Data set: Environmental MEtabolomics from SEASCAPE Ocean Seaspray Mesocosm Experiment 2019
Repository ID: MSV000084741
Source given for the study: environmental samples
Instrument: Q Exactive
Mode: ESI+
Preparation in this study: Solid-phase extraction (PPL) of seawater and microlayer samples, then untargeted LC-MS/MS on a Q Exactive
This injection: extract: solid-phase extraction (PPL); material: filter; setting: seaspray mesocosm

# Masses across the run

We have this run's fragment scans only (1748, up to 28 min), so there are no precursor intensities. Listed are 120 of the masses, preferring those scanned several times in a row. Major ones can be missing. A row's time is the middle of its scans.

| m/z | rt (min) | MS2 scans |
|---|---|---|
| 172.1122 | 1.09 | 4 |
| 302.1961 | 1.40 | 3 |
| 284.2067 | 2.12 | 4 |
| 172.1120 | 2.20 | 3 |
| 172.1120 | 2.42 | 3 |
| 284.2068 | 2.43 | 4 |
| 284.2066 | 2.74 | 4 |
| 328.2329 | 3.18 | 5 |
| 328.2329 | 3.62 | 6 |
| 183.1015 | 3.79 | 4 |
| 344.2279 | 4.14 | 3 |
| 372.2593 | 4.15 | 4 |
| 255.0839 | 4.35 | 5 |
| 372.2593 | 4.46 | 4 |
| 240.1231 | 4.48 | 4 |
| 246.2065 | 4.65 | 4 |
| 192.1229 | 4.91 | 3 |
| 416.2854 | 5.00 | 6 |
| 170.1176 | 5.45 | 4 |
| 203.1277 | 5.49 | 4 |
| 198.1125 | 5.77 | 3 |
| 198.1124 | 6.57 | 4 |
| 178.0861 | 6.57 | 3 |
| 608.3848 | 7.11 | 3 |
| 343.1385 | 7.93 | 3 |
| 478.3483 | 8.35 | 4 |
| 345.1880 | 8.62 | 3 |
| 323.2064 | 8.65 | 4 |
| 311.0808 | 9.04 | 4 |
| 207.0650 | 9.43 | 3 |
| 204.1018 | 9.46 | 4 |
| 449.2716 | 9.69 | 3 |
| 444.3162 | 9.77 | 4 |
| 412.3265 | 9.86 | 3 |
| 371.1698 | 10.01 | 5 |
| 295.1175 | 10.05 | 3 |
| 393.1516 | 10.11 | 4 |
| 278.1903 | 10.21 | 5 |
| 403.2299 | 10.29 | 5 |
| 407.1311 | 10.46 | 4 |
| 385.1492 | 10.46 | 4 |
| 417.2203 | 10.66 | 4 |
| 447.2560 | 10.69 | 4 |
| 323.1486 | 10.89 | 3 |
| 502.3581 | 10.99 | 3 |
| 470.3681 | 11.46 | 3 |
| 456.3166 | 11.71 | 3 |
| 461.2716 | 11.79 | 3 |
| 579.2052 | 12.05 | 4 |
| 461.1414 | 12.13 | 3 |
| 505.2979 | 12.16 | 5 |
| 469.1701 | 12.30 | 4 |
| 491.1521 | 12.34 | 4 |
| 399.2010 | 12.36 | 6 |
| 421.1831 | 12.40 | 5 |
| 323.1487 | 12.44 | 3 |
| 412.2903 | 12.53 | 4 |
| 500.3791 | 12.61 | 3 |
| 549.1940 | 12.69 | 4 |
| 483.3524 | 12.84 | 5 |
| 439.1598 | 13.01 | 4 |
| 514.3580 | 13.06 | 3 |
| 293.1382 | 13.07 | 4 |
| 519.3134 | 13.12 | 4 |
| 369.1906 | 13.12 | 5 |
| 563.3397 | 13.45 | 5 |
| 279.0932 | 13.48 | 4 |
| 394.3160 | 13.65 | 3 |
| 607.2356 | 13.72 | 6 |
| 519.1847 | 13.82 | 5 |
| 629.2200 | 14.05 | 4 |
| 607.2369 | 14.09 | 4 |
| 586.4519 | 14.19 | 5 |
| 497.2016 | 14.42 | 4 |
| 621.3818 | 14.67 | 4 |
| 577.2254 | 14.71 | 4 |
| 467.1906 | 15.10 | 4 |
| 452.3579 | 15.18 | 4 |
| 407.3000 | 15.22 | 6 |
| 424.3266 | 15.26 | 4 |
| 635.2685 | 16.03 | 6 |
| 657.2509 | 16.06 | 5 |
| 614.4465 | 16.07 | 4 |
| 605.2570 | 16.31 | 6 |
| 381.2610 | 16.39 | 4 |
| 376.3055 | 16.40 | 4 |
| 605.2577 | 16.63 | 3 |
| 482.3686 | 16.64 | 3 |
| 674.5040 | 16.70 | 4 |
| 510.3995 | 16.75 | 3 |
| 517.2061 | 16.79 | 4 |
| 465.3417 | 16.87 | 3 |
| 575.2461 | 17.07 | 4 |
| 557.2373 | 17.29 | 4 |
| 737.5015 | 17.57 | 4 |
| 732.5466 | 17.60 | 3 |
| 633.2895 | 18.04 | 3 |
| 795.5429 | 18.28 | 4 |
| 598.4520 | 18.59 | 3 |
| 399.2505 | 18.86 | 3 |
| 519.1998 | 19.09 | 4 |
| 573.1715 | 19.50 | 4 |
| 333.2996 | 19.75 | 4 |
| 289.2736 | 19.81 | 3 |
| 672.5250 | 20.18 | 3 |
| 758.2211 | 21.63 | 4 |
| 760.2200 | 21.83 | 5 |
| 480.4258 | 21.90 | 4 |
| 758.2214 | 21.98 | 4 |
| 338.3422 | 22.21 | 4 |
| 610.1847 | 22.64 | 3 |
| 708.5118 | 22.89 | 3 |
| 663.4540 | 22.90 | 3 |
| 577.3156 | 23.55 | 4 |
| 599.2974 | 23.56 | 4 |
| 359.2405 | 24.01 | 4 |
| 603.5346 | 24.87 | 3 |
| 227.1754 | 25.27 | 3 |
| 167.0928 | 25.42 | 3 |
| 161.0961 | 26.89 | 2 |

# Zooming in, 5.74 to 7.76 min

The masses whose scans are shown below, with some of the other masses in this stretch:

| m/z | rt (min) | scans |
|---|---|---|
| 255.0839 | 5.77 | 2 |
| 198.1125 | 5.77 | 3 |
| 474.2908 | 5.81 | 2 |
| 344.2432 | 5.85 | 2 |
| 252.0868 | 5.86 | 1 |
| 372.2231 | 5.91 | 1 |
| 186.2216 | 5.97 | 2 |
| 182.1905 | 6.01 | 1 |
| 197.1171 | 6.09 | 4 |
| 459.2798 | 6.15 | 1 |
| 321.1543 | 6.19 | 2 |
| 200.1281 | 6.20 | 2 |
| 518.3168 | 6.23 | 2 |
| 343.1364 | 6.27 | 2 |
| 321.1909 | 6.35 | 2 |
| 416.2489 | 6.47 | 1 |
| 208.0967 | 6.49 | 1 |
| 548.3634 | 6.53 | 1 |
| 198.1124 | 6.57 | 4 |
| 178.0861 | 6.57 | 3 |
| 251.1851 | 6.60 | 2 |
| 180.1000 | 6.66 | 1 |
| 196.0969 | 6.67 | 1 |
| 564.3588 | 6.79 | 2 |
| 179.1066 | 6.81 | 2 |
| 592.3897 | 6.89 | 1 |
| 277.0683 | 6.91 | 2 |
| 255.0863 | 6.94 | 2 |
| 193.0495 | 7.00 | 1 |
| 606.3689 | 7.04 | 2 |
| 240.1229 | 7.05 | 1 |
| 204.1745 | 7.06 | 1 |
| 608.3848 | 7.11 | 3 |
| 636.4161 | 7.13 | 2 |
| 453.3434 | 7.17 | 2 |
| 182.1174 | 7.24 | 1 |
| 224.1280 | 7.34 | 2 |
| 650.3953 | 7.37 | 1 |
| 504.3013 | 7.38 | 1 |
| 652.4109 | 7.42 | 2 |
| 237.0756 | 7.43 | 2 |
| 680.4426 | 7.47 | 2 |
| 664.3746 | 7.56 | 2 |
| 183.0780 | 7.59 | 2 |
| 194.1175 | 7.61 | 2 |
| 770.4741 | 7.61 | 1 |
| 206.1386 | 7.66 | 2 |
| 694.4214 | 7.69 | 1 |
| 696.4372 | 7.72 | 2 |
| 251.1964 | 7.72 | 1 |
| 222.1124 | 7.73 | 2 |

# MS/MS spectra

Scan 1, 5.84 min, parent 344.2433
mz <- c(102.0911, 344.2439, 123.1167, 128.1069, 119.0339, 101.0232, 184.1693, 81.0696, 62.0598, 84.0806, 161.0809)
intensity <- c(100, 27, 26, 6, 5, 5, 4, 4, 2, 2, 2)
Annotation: Ion C18H34NO5+, likely [M+H]+ of C18H33NO5; structure open. Likely class: Fatty Acyls.
Chance of each structure for C18H33NO5 [M+H]+: CCCOC(=O)CCC(=O)OC1CC(C)(C)N(CCO)C(C)(C)C1 (in silico) 0.07 | CC(C)OC(=O)CCC(=O)OC1CC(C)(C)N(CCO)C(C)(C)C1 (in silico) 0.04 | none of these 0.89
Annotated peaks: 101.0232 C4H5O3+ | 102.0911 C5H12NO+ | 119.0339 C4H7O4+ | 123.1167 C9H15+ | 128.1069 C7H14NO+ | 344.2439 precursor

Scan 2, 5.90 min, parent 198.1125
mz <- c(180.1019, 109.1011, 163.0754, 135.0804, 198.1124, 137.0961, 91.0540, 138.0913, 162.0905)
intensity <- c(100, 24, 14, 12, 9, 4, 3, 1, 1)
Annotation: Ion C10H16NO3+, likely [M+H]+ of C10H15NO3; structure open.
Annotated peaks: 109.1011 C8H13+ loss of C2H3NO3 | 135.0804 C9H11O+ loss of CH5NO2 | 163.0754 C10H11O2+ loss of H2O + NH3 | 180.1019 C10H14NO2+ loss of H2O | 198.1124 precursor

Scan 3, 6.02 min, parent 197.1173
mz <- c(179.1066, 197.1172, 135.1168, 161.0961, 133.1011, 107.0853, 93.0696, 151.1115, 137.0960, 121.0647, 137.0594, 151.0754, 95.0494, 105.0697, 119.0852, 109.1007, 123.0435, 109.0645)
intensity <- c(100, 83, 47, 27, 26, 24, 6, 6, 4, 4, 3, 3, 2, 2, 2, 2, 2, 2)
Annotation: [M+H]+ of Loliolide (C11H16O3); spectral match. CC1(C)CC(O)CC2(C)OC(=O)C=C12.
Annotated peaks: 93.0696 C7H9+ | 95.0494 C6H7O+ | 105.0697 C8H9+ loss of C3H8O3 | 107.0853 C8H11+ loss of C3H6O3 | 109.0645 C7H9O+ loss of C4H8O2 | 109.1007 C8H13+ loss of C3H4O3 | 119.0852 C9H11+ loss of C2H6O3 | 121.0647 C8H9O+ loss of C3H8O2 | 123.0435 C7H7O2+ loss of C4H10O | 133.1011 C10H13+ loss of CH2O2 + H2O | 135.1168 C10H15+ loss of CH2O3 | 137.0594 C8H9O2+ loss of C3H8O | 137.0960 C9H13O+ loss of C2H4O2 | 151.0754 C9H11O2+ loss of C2H6O | 151.1115 C10H15O+ loss of CH2O2 | 161.0961 C11H13O+ loss of 2 H2O | 179.1066 C11H15O2+ loss of H2O | 197.1172 precursor

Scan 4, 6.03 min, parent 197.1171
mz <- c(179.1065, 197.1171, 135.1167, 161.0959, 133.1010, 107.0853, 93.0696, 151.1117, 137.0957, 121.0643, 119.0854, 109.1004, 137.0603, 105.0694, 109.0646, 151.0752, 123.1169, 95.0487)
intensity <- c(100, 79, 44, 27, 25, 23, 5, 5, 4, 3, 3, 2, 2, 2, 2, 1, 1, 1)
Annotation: Neutral formula C11H16O3 ([M+H]+); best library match Loliolide, SMILES CC1(C)CC(O)CC2(C)OC(=O)C=C12. Belongs to Organoheterocyclic compounds > Benzofurans.
Annotated peaks: 93.0696 C7H9+ | 95.0487 C6H7O+ | 105.0694 C8H9+ loss of C3H8O3 | 107.0853 C8H11+ loss of C3H6O3 | 109.0646 C7H9O+ loss of C4H8O2 | 109.1004 C8H13+ loss of C3H4O3 | 119.0854 C9H11+ loss of C2H6O3 | 121.0643 C8H9O+ loss of C3H8O2 | 123.1169 C9H15+ loss of C2H2O3 | 133.1010 C10H13+ loss of CH2O2 + H2O | 135.1167 C10H15+ loss of CH2O3 | 137.0603 C8H9O2+ loss of C3H8O | 137.0957 C9H13O+ loss of C2H4O2 | 151.0752 C9H11O2+ loss of C2H6O | 151.1117 C10H15O+ loss of CH2O2 | 161.0959 C11H13O+ loss of 2 H2O | 179.1065 C11H15O2+ loss of H2O | 197.1171 precursor

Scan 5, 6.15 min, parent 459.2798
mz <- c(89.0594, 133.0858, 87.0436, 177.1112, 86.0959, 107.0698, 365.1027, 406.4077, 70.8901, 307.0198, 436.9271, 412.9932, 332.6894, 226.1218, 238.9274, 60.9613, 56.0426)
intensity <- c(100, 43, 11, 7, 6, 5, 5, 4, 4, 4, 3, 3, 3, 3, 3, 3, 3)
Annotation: Likely decaethylene glycol, OCCOCCOCCOCCOCCOCCOCCOCCOCCOCCO (C20H42O11, [M+H]+). Likely class: Organooxygen compounds.
Chance of each structure for C20H42O11 [M+H]+: decaethylene glycol, OCCOCCOCCOCCOCCOCCOCCOCCOCCOCCO 0.77 | none of these 0.23
Annotated peaks: 87.0436 C4H7O2+ | 89.0594 C4H9O2+ | 107.0698 C4H11O3+ | 133.0858 C6H13O3+ | 177.1112 C8H17O4+

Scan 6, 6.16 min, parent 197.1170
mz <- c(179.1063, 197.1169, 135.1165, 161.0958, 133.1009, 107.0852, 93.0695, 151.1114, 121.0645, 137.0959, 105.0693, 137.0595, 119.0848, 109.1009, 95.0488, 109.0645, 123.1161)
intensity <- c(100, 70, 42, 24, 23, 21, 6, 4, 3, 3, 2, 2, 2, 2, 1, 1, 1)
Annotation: Level 2: Loliolide | C11H16O3 | [M+H]+ | CC1(C)CC(O)CC2(C)OC(=O)C=C12. (Organoheterocyclic compounds / Benzofurans).
Annotated peaks: 93.0695 C7H9+ | 95.0488 C6H7O+ | 105.0693 C8H9+ loss of C3H8O3 | 107.0852 C8H11+ loss of C3H6O3 | 109.0645 C7H9O+ loss of C4H8O2 | 109.1009 C8H13+ loss of C3H4O3 | 119.0848 C9H11+ loss of C2H6O3 | 121.0645 C8H9O+ loss of C3H8O2 | 123.1161 C9H15+ loss of C2H2O3 | 133.1009 C10H13+ loss of CH2O2 + H2O | 135.1165 C10H15+ loss of CH2O3 | 137.0595 C8H9O2+ loss of C3H8O | 137.0959 C9H13O+ loss of C2H4O2 | 151.1114 C10H15O+ loss of CH2O2 | 161.0958 C11H13O+ loss of 2 H2O | 179.1063 C11H15O2+ loss of H2O | 197.1169 precursor

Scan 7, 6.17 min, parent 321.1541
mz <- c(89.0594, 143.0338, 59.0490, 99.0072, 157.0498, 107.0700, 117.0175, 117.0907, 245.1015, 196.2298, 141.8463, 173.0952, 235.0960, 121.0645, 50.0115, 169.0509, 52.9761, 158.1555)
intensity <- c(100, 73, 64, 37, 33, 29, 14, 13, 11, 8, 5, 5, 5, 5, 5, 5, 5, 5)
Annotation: Ion C14H25O8+, likely [M+H]+ of C14H24O8; structure open.
Chance of each structure for C14H24O8 [M+H]+: bis[2-(2-methoxyethoxy)ethyl] (Z)-but-2-enedioate, COCCOCCOC(=O)C=CC(=O)OCCOCCOC 0.22 | CC(CO)(CO)COC(=O)C=CC(=O)OCC(C)(CO)CO 0.03 | none of these 0.75
Annotated peaks: 59.0490 C3H7O+ | 89.0594 C4H9O2+ | 99.0072 C4H3O3+ | 107.0700 C4H11O3+ | 117.0175 C4H5O4+ | 117.0907 C6H13O2+ | 121.0645 C8H9O+ | 143.0338 C6H7O4+ | 157.0498 C7H9O4+ | 173.0952 C12H13O+ | 235.0960 C13H15O4+ | 245.1015 C11H17O6+ loss of C3H8O2

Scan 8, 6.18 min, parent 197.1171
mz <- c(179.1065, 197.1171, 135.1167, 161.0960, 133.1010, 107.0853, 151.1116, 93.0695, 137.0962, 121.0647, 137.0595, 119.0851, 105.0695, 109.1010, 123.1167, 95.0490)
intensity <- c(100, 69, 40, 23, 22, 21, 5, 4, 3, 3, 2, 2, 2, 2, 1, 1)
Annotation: Loliolide, C11H16O3, [M+H]+, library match (level 2). SMILES CC1(C)CC(O)CC2(C)OC(=O)C=C12.
Annotated peaks: 93.0695 C7H9+ | 95.0490 C6H7O+ | 105.0695 C8H9+ loss of C3H8O3 | 107.0853 C8H11+ loss of C3H6O3 | 109.1010 C8H13+ loss of C3H4O3 | 119.0851 C9H11+ loss of C2H6O3 | 121.0647 C8H9O+ loss of C3H8O2 | 123.1167 C9H15+ loss of C2H2O3 | 133.1010 C10H13+ loss of CH2O2 + H2O | 135.1167 C10H15+ loss of CH2O3 | 137.0595 C8H9O2+ loss of C3H8O | 137.0962 C9H13O+ loss of C2H4O2 | 151.1116 C10H15O+ loss of CH2O2 | 161.0960 C11H13O+ loss of 2 H2O | 179.1065 C11H15O2+ loss of H2O | 197.1171 precursor

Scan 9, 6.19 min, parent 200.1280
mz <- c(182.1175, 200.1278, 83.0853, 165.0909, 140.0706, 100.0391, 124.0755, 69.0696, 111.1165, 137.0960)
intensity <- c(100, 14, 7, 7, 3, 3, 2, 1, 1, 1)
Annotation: Composition C10H18NO3+; not identified further.
Annotated peaks: 83.0853 C6H11+ | 165.0909 C10H13O2+ loss of H2O + NH3 | 182.1175 C10H16NO2+ loss of H2O | 200.1278 precursor

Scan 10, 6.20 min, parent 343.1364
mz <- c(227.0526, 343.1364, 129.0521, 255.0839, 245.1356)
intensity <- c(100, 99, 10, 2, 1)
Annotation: Comes out with scan 7, and the two masses fit one molecule, C14H24O8, as [M+H]+ there and [M+Na]+ here. That would make the ion C14H24NaO8+.
Annotated peaks: 129.0521 C4H10NaO3+ | 227.0526 C8H12NaO6+ | 343.1364 precursor

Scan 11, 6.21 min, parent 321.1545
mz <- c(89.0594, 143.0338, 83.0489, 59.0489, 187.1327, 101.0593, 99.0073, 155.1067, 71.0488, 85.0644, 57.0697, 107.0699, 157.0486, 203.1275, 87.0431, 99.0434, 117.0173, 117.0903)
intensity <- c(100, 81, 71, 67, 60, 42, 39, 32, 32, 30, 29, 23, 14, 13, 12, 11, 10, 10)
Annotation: Ion C14H25O8+, likely [M+H]+ of C14H24O8; structure open. This scan alone may not settle the call.
Chance of each structure for C14H24O8 [M+H]+: bis[2-(2-methoxyethoxy)ethyl] (Z)-but-2-enedioate, COCCOCCOC(=O)C=CC(=O)OCCOCCOC 0.15 | none of these 0.85
Annotated peaks: 57.0697 C4H9+ | 59.0489 C3H7O+ | 71.0488 C4H7O+ | 83.0489 C5H7O+ | 85.0644 C5H9O+ | 87.0431 C4H7O2+ | 89.0594 C4H9O2+ | 99.0073 C4H3O3+ | 99.0434 C5H7O2+ | 101.0593 C5H9O2+ | 107.0699 C4H11O3+ | 117.0173 C4H5O4+ | 117.0903 C6H13O2+ | 143.0338 C6H7O4+ | 155.1067 C9H15O2+ | 157.0486 C7H9O4+ | 187.1327 C10H19O3+ | 203.1275 C10H19O4+

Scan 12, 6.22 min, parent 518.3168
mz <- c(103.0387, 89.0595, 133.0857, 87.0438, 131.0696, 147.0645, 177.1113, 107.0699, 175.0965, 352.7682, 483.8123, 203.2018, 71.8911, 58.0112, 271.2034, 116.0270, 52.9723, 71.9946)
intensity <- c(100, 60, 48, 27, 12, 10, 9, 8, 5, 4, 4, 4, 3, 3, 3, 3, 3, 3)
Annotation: Ion C22H48NO12+, likely [M+NH4]+ of C22H44O12; structure open. Likely class: Carboxylic acids and derivatives.
Chance of each structure for C22H44O12 [M+NH4]+: CCOC(=O)COCCOCCOCCOCCOCCOCCOCCOCCOCCO (in silico) 0.20 | COC(=O)CCOCCOCCOCCOCCOCCOCCOCCOCCOCCO 0.03 | none of these 0.77
Annotated peaks: 87.0438 C4H7O2+ | 89.0595 C4H9O2+ | 103.0387 C4H7O3+ | 107.0699 C4H11O3+ | 131.0696 C6H11O3+ | 133.0857 C6H13O3+ | 147.0645 C6H11O4+ | 175.0965 C8H15O4+ | 177.1113 C8H17O4+

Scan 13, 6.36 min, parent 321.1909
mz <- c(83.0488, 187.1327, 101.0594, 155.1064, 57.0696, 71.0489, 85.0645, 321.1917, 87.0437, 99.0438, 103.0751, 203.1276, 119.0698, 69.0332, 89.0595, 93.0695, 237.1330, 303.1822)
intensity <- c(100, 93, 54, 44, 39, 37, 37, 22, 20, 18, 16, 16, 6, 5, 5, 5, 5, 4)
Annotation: Ion C15H29O7+, likely [M+H]+ of C15H28O7; structure open.
Annotated peaks: 57.0696 C4H9+ | 69.0332 C4H5O+ | 71.0489 C4H7O+ | 83.0488 C5H7O+ | 85.0645 C5H9O+ | 87.0437 C4H7O2+ | 89.0595 C4H9O2+ | 93.0695 C7H9+ | 99.0438 C5H7O2+ | 101.0594 C5H9O2+ | 103.0751 C5H11O2+ | 119.0698 C5H11O3+ | 155.1064 C9H15O2+ | 187.1327 C10H19O3+ | 203.1276 C10H19O4+ | 237.1330 C10H21O6+ loss of C5H8O | 321.1917 precursor

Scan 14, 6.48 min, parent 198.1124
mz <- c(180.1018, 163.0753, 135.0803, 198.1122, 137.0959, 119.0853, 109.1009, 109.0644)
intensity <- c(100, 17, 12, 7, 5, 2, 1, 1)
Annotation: Ion C10H16NO3+, likely [M+H]+ of C10H15NO3; structure open.
Annotated peaks: 135.0803 C9H11O+ loss of CH5NO2 | 137.0959 C9H13O+ loss of CH3NO2 | 163.0753 C10H11O2+ loss of H2O + NH3 | 180.1018 C10H14NO2+ loss of H2O | 198.1122 precursor

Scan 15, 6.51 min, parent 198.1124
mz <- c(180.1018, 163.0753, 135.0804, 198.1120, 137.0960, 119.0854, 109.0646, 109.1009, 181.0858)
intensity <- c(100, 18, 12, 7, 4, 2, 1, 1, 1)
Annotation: Ion C10H16NO3+, likely [M+H]+ of C10H15NO3; structure open.
Annotated peaks: 135.0804 C9H11O+ loss of CH5NO2 | 137.0960 C9H13O+ loss of CH3NO2 | 163.0753 C10H11O2+ loss of H2O + NH3 | 180.1018 C10H14NO2+ loss of H2O | 198.1120 precursor

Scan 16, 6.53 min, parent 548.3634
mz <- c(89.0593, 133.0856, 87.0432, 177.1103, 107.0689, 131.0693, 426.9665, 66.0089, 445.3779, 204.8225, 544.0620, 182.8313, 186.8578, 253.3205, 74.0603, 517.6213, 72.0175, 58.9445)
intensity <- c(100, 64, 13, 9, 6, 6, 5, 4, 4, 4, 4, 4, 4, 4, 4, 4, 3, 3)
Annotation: Ion C24H54NO12+, likely [M+NH4]+ of C24H50O12; structure open. This scan alone may not settle the call.
Annotated peaks: 87.0432 C4H7O2+ | 89.0593 C4H9O2+ | 131.0693 C6H11O3+ | 133.0856 C6H13O3+

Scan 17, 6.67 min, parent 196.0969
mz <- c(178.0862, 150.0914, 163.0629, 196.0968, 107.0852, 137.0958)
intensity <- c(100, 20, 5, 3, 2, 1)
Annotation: [M+H]+ of C10H13NO3; best candidate, uncertain: 4-hydroxy-3-(propylamino)benzoic acid, CCCNc1cc(C(=O)O)ccc1O.
Chance of each structure for C10H13NO3 [M+H]+: 4-hydroxy-3-(propylamino)benzoic acid, CCCNc1cc(C(=O)O)ccc1O 0.52 | none of these 0.48
Annotated peaks: 150.0914 C9H12NO+ loss of CH2O2 | 178.0862 C10H12NO2+ loss of H2O | 196.0968 precursor

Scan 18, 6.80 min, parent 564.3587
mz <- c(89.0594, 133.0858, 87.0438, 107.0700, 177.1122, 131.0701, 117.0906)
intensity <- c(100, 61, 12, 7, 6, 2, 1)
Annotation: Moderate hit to dodecaethylene glycol, OCCOCCOCCOCCOCCOCCOCCOCCOCCOCCOCCOCCO; C24H50O13 as [M+NH4]+. The formula is firmer than the structure. (Organic oxygen compounds / Organooxygen compounds).
Annotated peaks: 87.0438 C4H7O2+ | 89.0594 C4H9O2+ | 117.0906 C6H13O2+ | 131.0701 C6H11O3+ | 133.0858 C6H13O3+ | 177.1122 C8H17O4+

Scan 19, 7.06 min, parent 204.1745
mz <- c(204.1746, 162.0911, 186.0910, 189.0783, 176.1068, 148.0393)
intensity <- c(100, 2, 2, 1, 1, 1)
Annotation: Best ion formula, uncertain: C14H22N+.

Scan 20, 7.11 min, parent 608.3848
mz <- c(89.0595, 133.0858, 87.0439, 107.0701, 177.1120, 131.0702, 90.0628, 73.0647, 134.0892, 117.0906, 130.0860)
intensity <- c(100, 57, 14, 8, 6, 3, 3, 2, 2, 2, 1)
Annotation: C26H54O14, [M+NH4]+: HO-PEG13-OH or an isomer (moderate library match). O(CCOCCOCCOCCOCCOCCO)CCOCCOCCOCCOCCOCCOCCO.
Annotated peaks: 73.0647 C4H9O+ | 87.0439 C4H7O2+ | 89.0595 C4H9O2+ | 117.0906 C6H13O2+ | 133.0858 C6H13O3+ | 177.1120 C8H17O4+

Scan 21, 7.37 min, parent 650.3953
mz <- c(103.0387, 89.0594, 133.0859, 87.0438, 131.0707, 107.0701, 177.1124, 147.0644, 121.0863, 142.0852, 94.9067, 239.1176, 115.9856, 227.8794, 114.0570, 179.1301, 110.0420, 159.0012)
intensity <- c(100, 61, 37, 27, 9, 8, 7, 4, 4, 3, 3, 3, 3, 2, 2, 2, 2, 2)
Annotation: Ion C28H60NO15+, likely [M+NH4]+ of C28H56O15; structure open. Likely class: Carboxylic acids and derivatives.
Chance of each structure for C28H56O15 [M+NH4]+: CCOC(=O)COCCOCCOCCOCCOCCOCCOCCOCCOCCOCCOCCOCCO (in silico) 0.06 | COC(=O)CCOCCOCCOCCOCCOCCOCCOCCOCCOCCOCCOCCOCCO 0.04 | none of these 0.90
Annotated peaks: 87.0438 C4H7O2+ | 89.0594 C4H9O2+ | 103.0387 C4H7O3+ | 107.0701 C4H11O3+ | 131.0707 C6H11O3+ | 133.0859 C6H13O3+ | 147.0644 C6H11O4+ | 177.1124 C8H17O4+

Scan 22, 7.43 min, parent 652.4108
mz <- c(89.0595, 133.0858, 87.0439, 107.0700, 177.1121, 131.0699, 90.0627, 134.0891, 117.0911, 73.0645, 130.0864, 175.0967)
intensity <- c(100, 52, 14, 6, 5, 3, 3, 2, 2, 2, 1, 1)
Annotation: Formula C28H58O15, ion [M+NH4]+. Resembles HO-PEG14-OH (O(CCOCCOCCO)CCOCCOCCOCCOCCOCCOCCOCCOCCOCCOCCO) but not peak for peak; possibly an isomer.
Annotated peaks: 73.0645 C4H9O+ | 87.0439 C4H7O2+ | 89.0595 C4H9O2+ | 117.0911 C6H13O2+ | 131.0699 C6H11O3+ | 133.0858 C6H13O3+ | 175.0967 C8H15O4+ | 177.1121 C8H17O4+

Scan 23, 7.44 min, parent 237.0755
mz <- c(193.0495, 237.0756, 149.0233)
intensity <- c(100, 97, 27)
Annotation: Composition C12H13O5+; not identified further.
Chance of each structure: Bis(2-Hydroxyethyl) terephthalate, O=C(OCCO)c1ccc(C(=O)OCCO)cc1 as [M+H-H2O]+ 0.25 | O=C1OCCOCCOC(=O)c2ccccc21 as [M+H]+ 0.08 | O=C1OCCOCCOC(=O)c2cccc1c2 as [M+H]+ 0.07 | O=C1OCCOCCOC(=O)c2ccc1cc2 as [M+H]+ 0.07 | none of these 0.53
Annotated peaks: 149.0233 C8H5O3+ loss of C4H8O2 | 193.0495 C10H9O4+ loss of C2H4O | 237.0756 precursor

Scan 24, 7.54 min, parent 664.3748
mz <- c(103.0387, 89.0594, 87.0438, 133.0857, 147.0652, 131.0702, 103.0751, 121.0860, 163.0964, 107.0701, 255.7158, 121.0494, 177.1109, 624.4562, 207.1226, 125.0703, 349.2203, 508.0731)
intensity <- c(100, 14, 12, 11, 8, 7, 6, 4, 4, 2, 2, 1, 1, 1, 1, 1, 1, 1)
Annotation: Ion C28H58NO16+, likely [M+NH4]+ of C28H54O16; structure open. Likely class: Carboxylic acids and derivatives.
Chance of each structure for C28H54O16 [M+NH4]+: COC(=O)CCOCCOCCOCCOCCOCCOCCOCCOCCOCCOCCOCCOCC(=O)O 0.23 | CC(=O)OCCOCCOCCOCCOCCOCCOCCOCCOCCOCCOCCOCCOCC(=O)O 0.11 | COC(=O)COCCOCCOCCOCCOCCOCCOCCOCCOCCOCCOCCOCC(=O)OC 0.09 | COC(=O)CCOCCOCCOCCOCCOCCOCCOCCOCCOCCOCCOCCOC(=O)OC (in silico) 0.03 | none of these 0.54
Annotated peaks: 87.0438 C4H7O2+ | 89.0594 C4H9O2+ | 103.0387 C4H7O3+ | 103.0751 C5H11O2+ | 121.0860 C5H13O3+ | 131.0702 C6H11O3+ | 133.0857 C6H13O3+ | 147.0652 C6H11O4+

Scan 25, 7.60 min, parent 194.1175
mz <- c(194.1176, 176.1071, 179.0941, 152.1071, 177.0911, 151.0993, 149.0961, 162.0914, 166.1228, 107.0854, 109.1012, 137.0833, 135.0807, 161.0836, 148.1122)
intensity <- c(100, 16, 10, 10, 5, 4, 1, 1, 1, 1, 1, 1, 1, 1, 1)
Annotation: Ion C11H16NO2+, likely [M+H]+ of C11H15NO2; structure open.
Annotated peaks: 107.0854 C8H11+ loss of C3H5NO2 | 109.1012 C8H13+ loss of C3H3NO2 | 135.0807 C9H11O+ loss of C2H5NO | 149.0961 C10H13O+ loss of CH3NO | 151.0993 C9H13NO+• | 152.1071 C9H14NO+ loss of C2H2O | 162.0914 C10H12NO+ loss of CH4O | 166.1228 C10H16NO+ loss of CO | 176.1071 C11H14NO+ loss of H2O | 177.0911 C11H13O2+ loss of NH3 | 179.0941 C10H13NO2+• | 194.1176 precursor

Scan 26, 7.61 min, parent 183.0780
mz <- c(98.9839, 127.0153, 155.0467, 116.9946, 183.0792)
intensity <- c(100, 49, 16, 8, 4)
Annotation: Best structure, with high confidence: Triethyl phosphate, CCOP(=O)(OCC)OCC (C6H15O4P, [M+H]+). Likely class: Organic phosphoric acids and derivatives.
Chance of each structure for C6H15O4P [M+H]+: Triethyl phosphate, CCOP(=O)(OCC)OCC 0.98 | none of these 0.02
Annotated peaks: 98.9839 H4O4P+ loss of C6H12 | 127.0153 C2H8O4P+ loss of C4H8 | 155.0467 C4H12O4P+ loss of C2H4 | 183.0792 precursor

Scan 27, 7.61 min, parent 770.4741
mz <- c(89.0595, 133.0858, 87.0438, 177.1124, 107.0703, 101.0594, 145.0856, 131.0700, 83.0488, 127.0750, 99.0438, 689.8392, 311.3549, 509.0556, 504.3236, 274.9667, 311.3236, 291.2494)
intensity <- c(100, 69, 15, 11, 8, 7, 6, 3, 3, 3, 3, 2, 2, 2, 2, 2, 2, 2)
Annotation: Ion C33H72NO18+, likely [M+NH4]+ of C33H68O18; structure open.
Chance of each structure for C33H68O18 [M+NH4]+: OCCOCCOCCOCCOCCOCC(COCCOCCOCCOCCOCCO)OCCOCCOCCOCCOCCO 0.13 | none of these 0.87
Annotated peaks: 87.0438 C4H7O2+ | 89.0595 C4H9O2+ | 101.0594 C5H9O2+ | 107.0703 C4H11O3+ | 133.0858 C6H13O3+ | 145.0856 C7H13O3+ | 177.1124 C8H17O4+

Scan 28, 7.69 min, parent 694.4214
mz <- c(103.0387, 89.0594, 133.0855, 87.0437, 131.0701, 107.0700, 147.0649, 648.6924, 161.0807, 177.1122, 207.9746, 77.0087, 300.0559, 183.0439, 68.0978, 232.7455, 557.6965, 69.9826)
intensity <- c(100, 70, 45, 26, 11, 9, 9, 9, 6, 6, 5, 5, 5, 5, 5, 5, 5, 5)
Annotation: Ion C30H64NO16+, likely [M+NH4]+ of C30H60O16; structure open.
Chance of each structure for C30H60O16 [M+NH4]+: CCOC(=O)COCCOCCOCCOCCOCCOCCOCCOCCOCCOCCOCCOCCOCCO (in silico) 0.11 | COCCOCCOCCOCCOCCOCCOCCOCCOCCOCCOCCOCCOCCOCC(=O)OC 0.04 | none of these 0.85
Annotated peaks: 87.0437 C4H7O2+ | 89.0594 C4H9O2+ | 103.0387 C4H7O3+ | 107.0700 C4H11O3+ | 131.0701 C6H11O3+ | 133.0855 C6H13O3+ | 147.0649 C6H11O4+ | 161.0807 C7H13O4+ | 177.1122 C8H17O4+ | 183.0439 C12H7O2+ | 300.0559 C8H14NO11+

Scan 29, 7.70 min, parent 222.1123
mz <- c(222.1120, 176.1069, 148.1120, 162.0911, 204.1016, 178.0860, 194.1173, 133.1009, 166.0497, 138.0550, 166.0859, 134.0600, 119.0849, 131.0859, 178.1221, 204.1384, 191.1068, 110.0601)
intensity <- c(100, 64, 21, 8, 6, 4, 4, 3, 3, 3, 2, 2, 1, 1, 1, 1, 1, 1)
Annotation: Ion C12H16NO3+, likely [M+H]+ of C12H15NO3; structure open.
Annotated peaks: 133.1009 C10H13+ loss of C2H3NO3 | 138.0550 C7H8NO2+ loss of C5H8O | 148.1120 C10H14N+ loss of C2H2O3 | 162.0911 C10H12NO+ loss of C2H4O2 | 166.0497 C8H8NO3+ loss of C4H8 | 176.1069 C11H14NO+ loss of CH2O2 | 178.0860 C10H12NO2+ loss of C2H4O | 194.1173 C11H16NO2+ loss of CO | 204.1016 C12H14NO2+ loss of H2O | 222.1120 precursor

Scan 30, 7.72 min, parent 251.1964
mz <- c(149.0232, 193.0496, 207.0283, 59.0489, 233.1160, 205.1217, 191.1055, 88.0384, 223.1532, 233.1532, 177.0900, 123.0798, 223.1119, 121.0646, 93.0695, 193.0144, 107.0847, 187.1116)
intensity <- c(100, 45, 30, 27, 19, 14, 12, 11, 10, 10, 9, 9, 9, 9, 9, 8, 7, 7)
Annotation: Fragments with one fitting formula: 59.0489 C3H7O+.

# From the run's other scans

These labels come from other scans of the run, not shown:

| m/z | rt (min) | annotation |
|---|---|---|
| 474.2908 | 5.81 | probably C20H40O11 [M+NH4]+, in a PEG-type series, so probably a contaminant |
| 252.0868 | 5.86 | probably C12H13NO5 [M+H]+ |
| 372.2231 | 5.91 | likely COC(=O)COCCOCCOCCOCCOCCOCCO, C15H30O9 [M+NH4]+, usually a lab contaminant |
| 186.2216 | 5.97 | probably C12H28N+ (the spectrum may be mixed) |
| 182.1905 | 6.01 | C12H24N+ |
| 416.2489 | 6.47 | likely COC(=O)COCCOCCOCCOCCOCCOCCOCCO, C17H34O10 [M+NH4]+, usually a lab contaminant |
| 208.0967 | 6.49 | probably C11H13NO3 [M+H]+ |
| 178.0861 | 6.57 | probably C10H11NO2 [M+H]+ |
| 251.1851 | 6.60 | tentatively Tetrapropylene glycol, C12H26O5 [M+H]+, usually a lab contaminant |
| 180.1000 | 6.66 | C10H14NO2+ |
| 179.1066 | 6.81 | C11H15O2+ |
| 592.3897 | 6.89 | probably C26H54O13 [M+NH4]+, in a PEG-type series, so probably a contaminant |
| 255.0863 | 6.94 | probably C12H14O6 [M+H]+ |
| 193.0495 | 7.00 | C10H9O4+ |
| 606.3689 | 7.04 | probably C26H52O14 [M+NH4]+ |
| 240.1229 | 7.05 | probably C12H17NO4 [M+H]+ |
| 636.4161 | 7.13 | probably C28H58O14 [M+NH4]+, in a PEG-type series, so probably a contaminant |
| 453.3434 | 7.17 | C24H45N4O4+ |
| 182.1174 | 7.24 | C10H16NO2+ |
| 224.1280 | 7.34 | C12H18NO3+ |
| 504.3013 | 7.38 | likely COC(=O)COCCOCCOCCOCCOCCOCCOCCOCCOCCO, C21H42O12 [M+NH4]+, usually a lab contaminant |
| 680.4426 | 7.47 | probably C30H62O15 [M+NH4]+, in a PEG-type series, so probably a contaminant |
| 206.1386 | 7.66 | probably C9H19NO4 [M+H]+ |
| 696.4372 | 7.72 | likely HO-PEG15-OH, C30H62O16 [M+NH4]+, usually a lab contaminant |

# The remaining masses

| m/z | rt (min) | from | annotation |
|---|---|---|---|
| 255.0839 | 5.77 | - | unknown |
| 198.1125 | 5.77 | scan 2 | probably C10H15NO3 [M+H]+ |
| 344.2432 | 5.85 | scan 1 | probably C18H33NO5 [M+H]+ |
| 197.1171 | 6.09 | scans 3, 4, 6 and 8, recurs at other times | putatively Loliolide, C11H16O3 [M+H]+ (perhaps background, or a peak's tail) |
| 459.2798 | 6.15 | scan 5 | likely decaethylene glycol, C20H42O11 [M+H]+, usually a lab contaminant |
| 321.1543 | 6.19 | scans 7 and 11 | probably C14H24O8 [M+H]+ |
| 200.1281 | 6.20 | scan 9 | C10H18NO3+ |
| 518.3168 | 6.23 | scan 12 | probably C22H44O12 [M+NH4]+, in a PEG-type series, so probably a contaminant |
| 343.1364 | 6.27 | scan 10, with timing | probably [M+Na]+ of the molecule that gives 321.1543 (C14H24O8) |
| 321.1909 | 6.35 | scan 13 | probably C15H28O7 [M+H]+ |
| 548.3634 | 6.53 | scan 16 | probably C24H50O12 [M+NH4]+, in a PEG-type series, so probably a contaminant |
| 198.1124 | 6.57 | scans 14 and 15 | probably C10H15NO3 [M+H]+ |
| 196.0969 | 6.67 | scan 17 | tentatively 4-hydroxy-3-(propylamino)benzoic acid, C10H13NO3 [M+H]+ |
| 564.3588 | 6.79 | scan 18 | tentatively dodecaethylene glycol or an isomer, C24H50O13 [M+NH4]+, usually a lab contaminant |
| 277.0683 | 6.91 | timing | probably [M+Na]+ of the molecule that gives 255.0863 (C12H14O6) |
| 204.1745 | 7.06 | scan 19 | tentatively C14H22N+ |
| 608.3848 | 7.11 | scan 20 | tentatively HO-PEG13-OH or an isomer, C26H54O14 [M+NH4]+, usually a lab contaminant |
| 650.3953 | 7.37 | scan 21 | probably C28H56O15 [M+NH4]+ |
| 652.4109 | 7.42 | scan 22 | tentatively HO-PEG14-OH or an isomer, C28H58O15 [M+NH4]+, usually a lab contaminant |
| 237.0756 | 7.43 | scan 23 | C12H13O5+ |
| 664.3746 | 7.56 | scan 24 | probably C28H54O16 [M+NH4]+ |
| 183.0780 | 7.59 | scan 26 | Triethyl phosphate, C6H15O4P [M+H]+, usually a lab contaminant |
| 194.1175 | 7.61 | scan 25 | probably C11H15NO2 [M+H]+ |
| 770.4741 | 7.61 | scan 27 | probably C33H68O18 [M+NH4]+ |
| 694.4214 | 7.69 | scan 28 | probably C30H60O16 [M+NH4]+ |
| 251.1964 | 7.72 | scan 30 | unknown |
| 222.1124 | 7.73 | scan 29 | probably C12H15NO3 [M+H]+ |

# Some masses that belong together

- At 6.19 min, 2 masses probably come from one molecule, C14H24O8: 321.1543 [M+H]+ and 343.1364 [M+Na]+.
- At 6.94 min, 2 masses probably come from one molecule, C12H14O6: 255.0863 [M+H]+ and 277.0683 [M+Na]+.